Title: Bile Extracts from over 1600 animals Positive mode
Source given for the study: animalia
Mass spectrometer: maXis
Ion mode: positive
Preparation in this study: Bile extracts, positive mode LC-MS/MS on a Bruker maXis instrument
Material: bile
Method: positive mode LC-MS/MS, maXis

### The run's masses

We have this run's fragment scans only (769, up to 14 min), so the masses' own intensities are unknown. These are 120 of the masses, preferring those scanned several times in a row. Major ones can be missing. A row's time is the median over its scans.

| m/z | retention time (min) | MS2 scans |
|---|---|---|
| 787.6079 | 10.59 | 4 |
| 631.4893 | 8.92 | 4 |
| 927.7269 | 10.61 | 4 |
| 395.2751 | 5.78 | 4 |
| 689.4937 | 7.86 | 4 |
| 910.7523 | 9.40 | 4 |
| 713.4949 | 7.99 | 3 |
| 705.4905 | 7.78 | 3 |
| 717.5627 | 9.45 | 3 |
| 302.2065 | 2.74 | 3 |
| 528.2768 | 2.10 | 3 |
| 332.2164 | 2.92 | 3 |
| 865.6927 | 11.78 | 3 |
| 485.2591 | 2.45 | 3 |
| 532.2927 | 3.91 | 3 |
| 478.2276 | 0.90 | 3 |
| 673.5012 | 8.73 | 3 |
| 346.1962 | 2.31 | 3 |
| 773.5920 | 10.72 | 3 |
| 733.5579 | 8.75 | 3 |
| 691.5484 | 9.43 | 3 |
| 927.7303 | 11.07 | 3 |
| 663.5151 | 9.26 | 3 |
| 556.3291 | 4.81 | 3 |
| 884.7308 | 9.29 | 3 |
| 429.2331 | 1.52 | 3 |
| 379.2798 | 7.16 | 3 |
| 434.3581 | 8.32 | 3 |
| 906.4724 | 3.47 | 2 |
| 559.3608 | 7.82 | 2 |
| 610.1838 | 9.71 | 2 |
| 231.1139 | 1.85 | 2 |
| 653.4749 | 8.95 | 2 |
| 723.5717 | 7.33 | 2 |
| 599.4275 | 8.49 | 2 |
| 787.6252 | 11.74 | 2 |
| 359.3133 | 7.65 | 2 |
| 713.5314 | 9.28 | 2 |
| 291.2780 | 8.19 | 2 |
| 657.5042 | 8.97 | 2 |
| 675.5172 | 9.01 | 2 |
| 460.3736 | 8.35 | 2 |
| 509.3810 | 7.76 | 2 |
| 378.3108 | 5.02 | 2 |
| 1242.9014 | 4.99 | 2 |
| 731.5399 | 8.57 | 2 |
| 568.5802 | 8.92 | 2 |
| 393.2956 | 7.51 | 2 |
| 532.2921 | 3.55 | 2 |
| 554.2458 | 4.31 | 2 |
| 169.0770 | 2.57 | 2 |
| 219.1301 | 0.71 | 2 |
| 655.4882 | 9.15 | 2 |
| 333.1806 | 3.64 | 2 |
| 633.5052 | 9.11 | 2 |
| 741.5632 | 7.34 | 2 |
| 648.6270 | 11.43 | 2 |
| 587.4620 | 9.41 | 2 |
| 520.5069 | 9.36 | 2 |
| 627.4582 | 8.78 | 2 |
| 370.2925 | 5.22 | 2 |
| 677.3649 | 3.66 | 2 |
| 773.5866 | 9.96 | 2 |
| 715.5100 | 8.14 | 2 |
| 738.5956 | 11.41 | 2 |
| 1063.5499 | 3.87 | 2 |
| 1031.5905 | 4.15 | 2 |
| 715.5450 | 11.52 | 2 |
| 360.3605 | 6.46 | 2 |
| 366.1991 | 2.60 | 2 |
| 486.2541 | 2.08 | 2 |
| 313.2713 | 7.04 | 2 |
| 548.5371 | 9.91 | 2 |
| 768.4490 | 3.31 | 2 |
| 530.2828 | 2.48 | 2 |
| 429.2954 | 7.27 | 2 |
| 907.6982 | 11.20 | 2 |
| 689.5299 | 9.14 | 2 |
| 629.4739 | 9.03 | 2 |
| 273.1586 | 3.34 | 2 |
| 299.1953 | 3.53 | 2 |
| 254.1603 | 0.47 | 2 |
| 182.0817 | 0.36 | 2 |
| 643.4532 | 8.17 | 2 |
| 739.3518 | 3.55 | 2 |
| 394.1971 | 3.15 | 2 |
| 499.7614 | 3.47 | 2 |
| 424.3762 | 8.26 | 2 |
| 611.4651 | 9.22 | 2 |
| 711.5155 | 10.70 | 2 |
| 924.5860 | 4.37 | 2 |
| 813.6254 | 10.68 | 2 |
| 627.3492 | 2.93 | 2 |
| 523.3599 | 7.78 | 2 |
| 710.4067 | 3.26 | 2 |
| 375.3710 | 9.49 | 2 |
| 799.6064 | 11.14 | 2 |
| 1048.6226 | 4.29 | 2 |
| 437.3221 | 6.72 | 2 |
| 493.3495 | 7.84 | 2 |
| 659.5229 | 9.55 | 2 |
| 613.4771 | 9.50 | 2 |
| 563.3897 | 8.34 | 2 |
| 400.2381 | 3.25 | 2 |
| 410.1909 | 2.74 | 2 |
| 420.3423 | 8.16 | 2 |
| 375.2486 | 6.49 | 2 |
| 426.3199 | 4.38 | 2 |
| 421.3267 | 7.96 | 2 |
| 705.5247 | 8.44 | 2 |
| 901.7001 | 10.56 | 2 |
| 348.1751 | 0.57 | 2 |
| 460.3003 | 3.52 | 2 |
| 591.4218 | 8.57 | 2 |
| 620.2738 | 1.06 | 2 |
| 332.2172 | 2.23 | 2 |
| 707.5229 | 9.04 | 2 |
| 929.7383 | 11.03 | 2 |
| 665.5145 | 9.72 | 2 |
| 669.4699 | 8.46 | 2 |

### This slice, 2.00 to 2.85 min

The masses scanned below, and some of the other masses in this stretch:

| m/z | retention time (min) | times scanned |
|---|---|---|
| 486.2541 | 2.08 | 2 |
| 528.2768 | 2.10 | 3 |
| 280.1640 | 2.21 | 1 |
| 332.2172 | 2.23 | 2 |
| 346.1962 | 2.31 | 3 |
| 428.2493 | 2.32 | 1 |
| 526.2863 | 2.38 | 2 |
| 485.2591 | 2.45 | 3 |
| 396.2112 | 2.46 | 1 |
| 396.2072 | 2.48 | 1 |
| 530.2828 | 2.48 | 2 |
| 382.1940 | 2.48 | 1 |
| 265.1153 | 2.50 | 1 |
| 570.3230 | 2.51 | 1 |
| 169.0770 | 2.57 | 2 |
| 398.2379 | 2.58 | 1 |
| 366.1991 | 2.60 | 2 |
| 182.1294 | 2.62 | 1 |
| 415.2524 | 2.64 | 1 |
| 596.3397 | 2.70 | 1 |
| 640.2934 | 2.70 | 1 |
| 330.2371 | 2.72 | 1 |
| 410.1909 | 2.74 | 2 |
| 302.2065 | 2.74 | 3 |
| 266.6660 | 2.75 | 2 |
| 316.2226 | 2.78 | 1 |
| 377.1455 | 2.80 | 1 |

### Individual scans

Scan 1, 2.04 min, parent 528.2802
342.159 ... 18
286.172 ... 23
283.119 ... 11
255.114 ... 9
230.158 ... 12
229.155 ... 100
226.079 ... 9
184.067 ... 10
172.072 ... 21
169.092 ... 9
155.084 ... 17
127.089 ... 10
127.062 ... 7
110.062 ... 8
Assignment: Fragments with one fitting formula: 110.062 C6H8NO+.

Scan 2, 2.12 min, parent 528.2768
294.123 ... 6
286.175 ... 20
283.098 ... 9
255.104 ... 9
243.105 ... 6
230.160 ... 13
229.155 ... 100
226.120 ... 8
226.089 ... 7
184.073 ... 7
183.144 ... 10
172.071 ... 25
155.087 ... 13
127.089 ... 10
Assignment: Fragments with one fitting formula: 172.071 C6H10N3O3+, 155.087 C12H11+.

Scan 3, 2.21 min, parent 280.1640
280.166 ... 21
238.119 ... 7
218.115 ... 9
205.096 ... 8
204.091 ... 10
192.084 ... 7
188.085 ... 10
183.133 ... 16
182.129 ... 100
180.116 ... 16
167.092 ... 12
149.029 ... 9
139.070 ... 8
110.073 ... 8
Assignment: Ranked ion formulas (unconfirmed): C14H22N3O3+, score 0.25.

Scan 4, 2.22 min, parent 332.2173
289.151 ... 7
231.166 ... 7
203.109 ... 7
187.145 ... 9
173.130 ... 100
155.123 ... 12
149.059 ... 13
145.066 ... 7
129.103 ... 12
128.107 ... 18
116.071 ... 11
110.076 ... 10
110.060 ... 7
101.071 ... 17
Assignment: C15H30N3O5+; most likely C15H29N3O5 as [M+H]+. No structure assigned. This scan alone may not settle the call.
Chance of each structure for C15H29N3O5 [M+H]+: Thr-Val-Ile, CCC(C)C(NC(=O)C(NC(=O)C(N)C(C)O)C(C)C)C(=O)O 15% | Thr-Val-Leu, CC(C)CC(NC(=O)C(NC(=O)C(N)C(C)O)C(C)C)C(=O)O 14% | other 71%

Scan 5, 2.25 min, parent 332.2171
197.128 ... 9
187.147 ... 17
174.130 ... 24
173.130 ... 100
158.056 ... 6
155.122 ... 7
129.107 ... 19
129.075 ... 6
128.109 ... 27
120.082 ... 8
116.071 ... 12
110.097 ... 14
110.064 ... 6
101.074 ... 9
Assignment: C15H30N3O5+; most likely C15H29N3O5 as [M+H]+. No structure assigned. This scan alone may not settle the call.
Chance of each structure for C15H29N3O5 [M+H]+: Thr-Val-Ile, CCC(C)C(NC(=O)C(NC(=O)C(N)C(C)O)C(C)C)C(=O)O 15% | Thr-Val-Leu, CC(C)CC(NC(=O)C(NC(=O)C(N)C(C)O)C(C)C)C(=O)O 14% | other 71%

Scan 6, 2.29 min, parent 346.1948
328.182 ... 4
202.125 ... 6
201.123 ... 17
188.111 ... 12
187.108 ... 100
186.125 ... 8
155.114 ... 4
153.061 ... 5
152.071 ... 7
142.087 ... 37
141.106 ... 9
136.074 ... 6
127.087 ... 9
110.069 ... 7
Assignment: C15H28N3O6+; most likely C15H27N3O6 as [M+H]+. No structure assigned. This scan alone may not settle the call.

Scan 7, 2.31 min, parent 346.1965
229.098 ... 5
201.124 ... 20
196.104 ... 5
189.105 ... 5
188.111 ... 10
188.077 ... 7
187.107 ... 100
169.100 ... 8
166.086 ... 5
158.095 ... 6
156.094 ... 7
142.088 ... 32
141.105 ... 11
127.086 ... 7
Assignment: Ion formula probably C15H28N3O6+. This scan alone may not settle the call.
Chance of each structure for C15H27N3O6 [M+H]+: Val-Asp-Ile, CCC(C)C(NC(=O)C(CC(=O)O)NC(=O)C(N)C(C)C)C(=O)O 17% | Leu-Asp-Val, CC(C)CC(N)C(=O)NC(CC(=O)O)C(=O)NC(C(=O)O)C(C)C 7% | Val-Asp-Leu, CC(C)CC(NC(=O)C(CC(=O)O)NC(=O)C(N)C(C)C)C(=O)O 3% | other 73%

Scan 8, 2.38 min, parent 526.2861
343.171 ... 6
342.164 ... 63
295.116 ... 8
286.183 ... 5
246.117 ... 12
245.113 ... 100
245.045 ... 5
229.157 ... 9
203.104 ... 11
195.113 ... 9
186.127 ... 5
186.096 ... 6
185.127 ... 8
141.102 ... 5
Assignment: Ion formula probably C24H40N5O8+. This scan alone may not settle the call.
Chance of each structure for C24H39N5O8 [M+H]+: CCC(C)C(N)C(=O)NC(C)C(=O)N1CCCC1C(=O)N1CCCC1C(=O)NC(CCC(=O)O)C(=O)O 13% | CCC(C)C(NC(=O)C(C)N)C(=O)N1CCCC1C(=O)N1CCCC1C(=O)NC(CCC(=O)O)C(=O)O (in silico) 3% | other 84%

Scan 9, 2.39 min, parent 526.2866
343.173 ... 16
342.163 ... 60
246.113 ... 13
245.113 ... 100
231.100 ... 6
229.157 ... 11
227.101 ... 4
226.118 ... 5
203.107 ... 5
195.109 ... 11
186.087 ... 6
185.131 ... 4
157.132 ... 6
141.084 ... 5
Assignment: Ion formula probably C24H40N5O8+.
Chance of each structure for C24H39N5O8 [M+H]+: CCC(C)C(N)C(=O)NC(C)C(=O)N1CCCC1C(=O)N1CCCC1C(=O)NC(CCC(=O)O)C(=O)O 20% | CCC(C)C(NC(=O)C(C)N)C(=O)N1CCCC1C(=O)N1CCCC1C(=O)NC(CCC(=O)O)C(=O)O (in silico) 4% | CC(C)CC(NC(=O)C(C)N)C(=O)N1CCCC1C(=O)N1CCCC1C(=O)NC(CCC(=O)O)C(=O)O (in silico) 4% | other 72%

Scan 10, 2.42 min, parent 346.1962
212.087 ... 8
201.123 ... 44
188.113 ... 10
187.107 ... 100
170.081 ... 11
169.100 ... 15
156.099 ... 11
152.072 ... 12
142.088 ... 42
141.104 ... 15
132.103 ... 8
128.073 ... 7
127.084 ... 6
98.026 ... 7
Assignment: Ion formula probably C15H28N3O6+. This scan alone may not settle the call.
Chance of each structure for C15H27N3O6 [M+H]+: Val-Asp-Ile, CCC(C)C(NC(=O)C(CC(=O)O)NC(=O)C(N)C(C)C)C(=O)O 20% | Leu-Asp-Val, CC(C)CC(N)C(=O)NC(CC(=O)O)C(=O)NC(C(=O)O)C(C)C 8% | Val-Asp-Leu, CC(C)CC(NC(=O)C(CC(=O)O)NC(=O)C(N)C(C)C)C(=O)O 3% | Ile-Asp-Val, CCC(C)C(N)C(=O)NC(CC(=O)O)C(=O)NC(C(=O)O)C(C)C 3% | other 66%

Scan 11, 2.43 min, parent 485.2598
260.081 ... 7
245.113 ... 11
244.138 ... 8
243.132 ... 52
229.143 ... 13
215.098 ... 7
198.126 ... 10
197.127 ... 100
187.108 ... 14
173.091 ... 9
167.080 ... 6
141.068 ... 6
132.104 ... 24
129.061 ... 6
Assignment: Composition C22H37N4O8+; not identified further. This scan alone may not settle the call.

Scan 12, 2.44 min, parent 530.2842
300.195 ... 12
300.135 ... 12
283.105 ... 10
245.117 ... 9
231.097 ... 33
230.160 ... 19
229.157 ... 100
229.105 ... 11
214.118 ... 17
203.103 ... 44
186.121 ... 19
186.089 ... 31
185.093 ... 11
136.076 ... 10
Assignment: C23H40N5O9+; most likely C23H39N5O9 as [M+H]+. No structure assigned. Class: Polypeptides. This scan alone may not settle the call.

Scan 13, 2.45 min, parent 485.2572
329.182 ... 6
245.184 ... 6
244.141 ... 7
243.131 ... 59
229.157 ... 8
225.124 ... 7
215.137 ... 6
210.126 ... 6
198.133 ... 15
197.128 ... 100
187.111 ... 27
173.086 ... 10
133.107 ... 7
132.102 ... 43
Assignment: Composition C22H37N4O8+; not identified further. This scan alone may not settle the call.

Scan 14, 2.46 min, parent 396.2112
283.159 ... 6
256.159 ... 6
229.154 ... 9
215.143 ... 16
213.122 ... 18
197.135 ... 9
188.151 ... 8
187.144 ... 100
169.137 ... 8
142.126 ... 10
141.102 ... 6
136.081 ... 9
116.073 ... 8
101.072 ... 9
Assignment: Fragments with one fitting formula: 101.072 C4H9N2O+.

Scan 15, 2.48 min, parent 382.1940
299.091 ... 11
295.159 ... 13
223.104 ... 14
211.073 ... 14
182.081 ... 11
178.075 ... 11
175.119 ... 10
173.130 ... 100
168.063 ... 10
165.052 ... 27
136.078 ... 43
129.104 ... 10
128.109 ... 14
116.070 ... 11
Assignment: Ion formula probably C18H28N3O6+.
Chance of each structure for C18H27N3O6 [M+H]+: Ile-Ser-Tyr, CCC(C)C(N)C(=O)NC(CO)C(=O)NC(Cc1ccc(O)cc1)C(=O)O 5% | Ser-Leu-Tyr, CC(C)CC(NC(=O)C(N)CO)C(=O)NC(Cc1ccc(O)cc1)C(=O)O 5% | Ser-Ile-Tyr, CCC(C)C(NC(=O)C(N)CO)C(=O)NC(Cc1ccc(O)cc1)C(=O)O 4% | other 86%

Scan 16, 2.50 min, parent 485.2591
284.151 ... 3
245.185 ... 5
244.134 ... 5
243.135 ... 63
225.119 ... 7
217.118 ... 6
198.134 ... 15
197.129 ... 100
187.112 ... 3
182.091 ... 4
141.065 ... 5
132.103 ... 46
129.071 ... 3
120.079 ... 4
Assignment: Composition C22H37N4O8+; not identified further.

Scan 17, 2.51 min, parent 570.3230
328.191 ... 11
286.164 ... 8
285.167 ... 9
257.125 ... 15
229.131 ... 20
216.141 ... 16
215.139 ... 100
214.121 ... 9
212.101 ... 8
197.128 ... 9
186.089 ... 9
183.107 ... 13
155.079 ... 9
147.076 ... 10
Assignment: Ion formula probably C25H44N7O8+. This scan alone may not settle the call.

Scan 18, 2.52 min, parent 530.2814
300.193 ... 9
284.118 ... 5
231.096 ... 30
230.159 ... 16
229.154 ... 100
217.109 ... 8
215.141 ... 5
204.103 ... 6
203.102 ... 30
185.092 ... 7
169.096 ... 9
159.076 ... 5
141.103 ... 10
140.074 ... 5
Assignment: C23H40N5O9+; most likely C23H39N5O9 as [M+H]+. No structure assigned.

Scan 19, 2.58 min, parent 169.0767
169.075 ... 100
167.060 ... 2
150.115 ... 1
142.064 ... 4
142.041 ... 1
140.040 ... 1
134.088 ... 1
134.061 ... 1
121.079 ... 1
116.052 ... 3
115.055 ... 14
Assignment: C11H9N2+; most likely C11H8N2 as [M+H]+. No structure assigned. This scan alone may not settle the call.
Chance of each structure for C11H8N2 [M+H]+: Norharman, c1ccc2c(c1)[nH]c1cnccc12 12% | other 88%

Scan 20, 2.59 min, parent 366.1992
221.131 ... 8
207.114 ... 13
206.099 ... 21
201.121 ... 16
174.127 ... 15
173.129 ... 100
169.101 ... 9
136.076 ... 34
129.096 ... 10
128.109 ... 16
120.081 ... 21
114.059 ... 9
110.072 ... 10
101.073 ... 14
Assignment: Ion formula probably C18H28N3O5+. This scan alone may not settle the call.

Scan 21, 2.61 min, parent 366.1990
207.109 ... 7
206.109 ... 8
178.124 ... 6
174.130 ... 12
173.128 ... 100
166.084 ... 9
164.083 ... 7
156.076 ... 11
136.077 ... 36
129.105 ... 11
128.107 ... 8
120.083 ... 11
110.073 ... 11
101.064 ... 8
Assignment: Ion formula probably C18H28N3O5+. This scan alone may not settle the call.

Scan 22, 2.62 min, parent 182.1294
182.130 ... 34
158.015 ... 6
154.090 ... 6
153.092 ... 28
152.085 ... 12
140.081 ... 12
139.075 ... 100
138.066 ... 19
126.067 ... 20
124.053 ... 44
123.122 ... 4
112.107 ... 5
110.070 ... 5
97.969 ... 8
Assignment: Precursor loses C4H8 to 126.067. C9H16N3O+; most likely C9H15N3O as [M+H]+. No structure assigned. This scan alone may not settle the call.

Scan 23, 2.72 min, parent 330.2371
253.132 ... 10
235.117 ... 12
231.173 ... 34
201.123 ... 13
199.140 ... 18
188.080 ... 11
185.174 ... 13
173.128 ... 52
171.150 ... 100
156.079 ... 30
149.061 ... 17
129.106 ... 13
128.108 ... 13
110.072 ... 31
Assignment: C16H32N3O4+; most likely C16H31N3O4 as [M+H]+. No structure assigned. This scan alone may not settle the call.
Chance of each structure for C16H31N3O4 [M+H]+: Val-Val-Ile, CCC(C)C(NC(=O)C(NC(=O)C(N)C(C)C)C(C)C)C(=O)O 29% | COC(=O)C(NC(=O)C(NC(=O)C(N)C(C)C)C(C)C)C(C)C 8% | other 63%

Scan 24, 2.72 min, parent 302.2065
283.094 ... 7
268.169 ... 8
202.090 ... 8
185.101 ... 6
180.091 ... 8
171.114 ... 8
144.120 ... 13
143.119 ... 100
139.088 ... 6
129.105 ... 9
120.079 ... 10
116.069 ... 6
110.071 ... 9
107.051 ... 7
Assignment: C14H28N3O4+; most likely C14H27N3O4 as [M+H]+. No structure assigned.
Chance of each structure for C14H27N3O4 [M+H]+: Gly-Ile-Ile, CCC(C)C(NC(=O)C(NC(=O)CN)C(C)CC)C(=O)O 15% | Gly-Ile-Leu, CCC(C)C(NC(=O)CN)C(=O)NC(CC(C)C)C(=O)O 14% | Gly-Leu-Ile, CCC(C)C(NC(=O)C(CC(C)C)NC(=O)CN)C(=O)O 11% | Ala-Val-Ile, CCC(C)C(NC(=O)C(NC(=O)C(C)N)C(C)C)C(=O)O 8% | Gly-Leu-Leu, CC(C)CC(NC(=O)C(CC(C)C)NC(=O)CN)C(=O)O 6% | other 46%

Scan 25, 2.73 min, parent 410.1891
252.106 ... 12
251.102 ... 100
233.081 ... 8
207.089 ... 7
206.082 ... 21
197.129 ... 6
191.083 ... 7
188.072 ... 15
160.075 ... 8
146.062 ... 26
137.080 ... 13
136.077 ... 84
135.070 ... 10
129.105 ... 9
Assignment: C19H28N3O7+; most likely C19H27N3O7 as [M+H]+. No structure assigned. Class: Polypeptides.
Chance of each structure for C19H27N3O7 [M+H]+: Asp-Tyr-Ile, CCC(C)C(NC(=O)C(Cc1ccc(O)cc1)NC(=O)C(N)CC(=O)O)C(=O)O 10% | Asp-Tyr-Leu, CC(C)CC(NC(=O)C(Cc1ccc(O)cc1)NC(=O)C(N)CC(=O)O)C(=O)O 9% | other 81%

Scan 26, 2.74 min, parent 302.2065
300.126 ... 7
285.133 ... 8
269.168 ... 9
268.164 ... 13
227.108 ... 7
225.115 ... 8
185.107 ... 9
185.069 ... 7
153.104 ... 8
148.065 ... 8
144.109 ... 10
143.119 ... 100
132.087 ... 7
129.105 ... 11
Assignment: C14H28N3O4+; most likely C14H27N3O4 as [M+H]+. No structure assigned. This scan alone may not settle the call.
Chance of each structure for C14H27N3O4 [M+H]+: Gly-Ile-Ile, CCC(C)C(NC(=O)C(NC(=O)CN)C(C)CC)C(=O)O 11% | Gly-Ile-Leu, CCC(C)C(NC(=O)CN)C(=O)NC(CC(C)C)C(=O)O 10% | Gly-Leu-Ile, CCC(C)C(NC(=O)C(CC(C)C)NC(=O)CN)C(=O)O 8% | Ala-Val-Ile, CCC(C)C(NC(=O)C(NC(=O)C(C)N)C(C)C)C(=O)O 6% | Gly-Leu-Leu, CC(C)CC(NC(=O)C(CC(C)C)NC(=O)CN)C(=O)O 4% | other 61%

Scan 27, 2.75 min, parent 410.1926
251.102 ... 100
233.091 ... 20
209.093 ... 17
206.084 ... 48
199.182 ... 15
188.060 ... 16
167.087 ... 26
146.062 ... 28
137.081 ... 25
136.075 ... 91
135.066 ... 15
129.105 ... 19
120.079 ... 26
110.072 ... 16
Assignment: C19H28N3O7+; most likely C19H27N3O7 as [M+H]+. No structure assigned. Class: Polypeptides. This scan alone may not settle the call.
Chance of each structure for C19H27N3O7 [M+H]+: Asp-Tyr-Ile, CCC(C)C(NC(=O)C(Cc1ccc(O)cc1)NC(=O)C(N)CC(=O)O)C(=O)O 9% | Asp-Tyr-Leu, CC(C)CC(NC(=O)C(Cc1ccc(O)cc1)NC(=O)C(N)CC(=O)O)C(=O)O 8% | other 83%

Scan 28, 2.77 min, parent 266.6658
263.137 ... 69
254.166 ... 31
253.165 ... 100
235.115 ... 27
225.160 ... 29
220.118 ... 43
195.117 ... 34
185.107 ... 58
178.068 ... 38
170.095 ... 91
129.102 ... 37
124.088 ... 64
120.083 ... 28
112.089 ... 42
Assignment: No confident match or formula.

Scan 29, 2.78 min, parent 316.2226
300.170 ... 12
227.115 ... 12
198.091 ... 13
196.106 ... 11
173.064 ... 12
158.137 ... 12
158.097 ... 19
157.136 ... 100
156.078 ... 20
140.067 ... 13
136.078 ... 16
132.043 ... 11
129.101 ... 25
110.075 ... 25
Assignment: Ion formula probably C15H30N3O4+. This scan alone may not settle the call. Some main peaks are unassigned, so the spectrum may be mixed.

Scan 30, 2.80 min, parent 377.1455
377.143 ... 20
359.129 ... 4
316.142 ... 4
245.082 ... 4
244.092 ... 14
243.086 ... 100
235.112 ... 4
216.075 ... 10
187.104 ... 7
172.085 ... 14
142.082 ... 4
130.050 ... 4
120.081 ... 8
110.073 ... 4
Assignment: [M+H]+ of C17H20N4O6, probably Riboflavin, Cc1cc2nc3c(=O)[nH]c(=O)nc-3n(CC(O)C(O)C(O)CO)c2cc1C. Class: Pteridines and derivatives.
Chance of each structure for C17H20N4O6 [M+H]+: Riboflavin, Cc1cc2nc3c(=O)[nH]c(=O)nc-3n(CC(O)C(O)C(O)CO)c2cc1C 88% | other 12%

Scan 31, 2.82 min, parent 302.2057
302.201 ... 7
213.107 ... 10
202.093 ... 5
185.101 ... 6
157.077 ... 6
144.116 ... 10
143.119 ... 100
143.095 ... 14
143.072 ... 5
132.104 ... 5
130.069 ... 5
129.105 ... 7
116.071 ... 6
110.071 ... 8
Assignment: C14H28N3O4+; most likely C14H27N3O4 as [M+H]+. No structure assigned. This scan alone may not settle the call.
Chance of each structure for C14H27N3O4 [M+H]+: Gly-Ile-Ile, CCC(C)C(NC(=O)C(NC(=O)CN)C(C)CC)C(=O)O 11% | Gly-Ile-Leu, CCC(C)C(NC(=O)CN)C(=O)NC(CC(C)C)C(=O)O 10% | Gly-Leu-Ile, CCC(C)C(NC(=O)C(CC(C)C)NC(=O)CN)C(=O)O 8% | Ala-Val-Ile, CCC(C)C(NC(=O)C(NC(=O)C(C)N)C(C)C)C(=O)O 6% | Gly-Leu-Leu, CC(C)CC(NC(=O)C(CC(C)C)NC(=O)CN)C(=O)O 4% | other 61%

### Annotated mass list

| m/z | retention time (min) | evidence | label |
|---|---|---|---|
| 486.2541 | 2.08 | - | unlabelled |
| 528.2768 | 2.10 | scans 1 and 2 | unlabelled |
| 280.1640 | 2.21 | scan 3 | unlabelled |
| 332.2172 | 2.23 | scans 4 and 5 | probably C15H29N3O5 [M+H]+ |
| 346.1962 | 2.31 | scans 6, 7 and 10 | probably C15H27N3O6 [M+H]+ |
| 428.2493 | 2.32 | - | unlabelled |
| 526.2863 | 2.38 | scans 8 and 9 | tentatively C24H40N5O8+ |
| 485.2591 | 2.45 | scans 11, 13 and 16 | probably C22H37N4O8+ |
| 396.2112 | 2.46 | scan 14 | unlabelled |
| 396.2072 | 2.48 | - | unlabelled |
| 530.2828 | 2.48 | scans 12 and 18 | probably C23H39N5O9 [M+H]+ |
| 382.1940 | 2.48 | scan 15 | tentatively C18H28N3O6+ |
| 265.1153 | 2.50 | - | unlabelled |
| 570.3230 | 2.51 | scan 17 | tentatively C25H44N7O8+ |
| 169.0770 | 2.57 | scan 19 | probably C11H8N2 [M+H]+ |
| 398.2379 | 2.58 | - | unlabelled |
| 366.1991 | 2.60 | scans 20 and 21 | tentatively C18H28N3O5+ |
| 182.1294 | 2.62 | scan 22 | probably C9H15N3O [M+H]+ |
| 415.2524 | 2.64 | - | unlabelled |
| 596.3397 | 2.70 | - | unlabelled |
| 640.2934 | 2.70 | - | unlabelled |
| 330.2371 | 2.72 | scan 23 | probably C16H31N3O4 [M+H]+ |
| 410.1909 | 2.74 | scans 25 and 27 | probably C19H27N3O7 [M+H]+ |
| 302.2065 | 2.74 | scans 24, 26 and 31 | probably C14H27N3O4 [M+H]+ |
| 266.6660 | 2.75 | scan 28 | unlabelled |
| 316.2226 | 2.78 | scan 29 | tentatively C15H30N3O4+ (the spectrum may be mixed) |
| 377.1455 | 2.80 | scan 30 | likely Riboflavin, C17H20N4O6 [M+H]+ |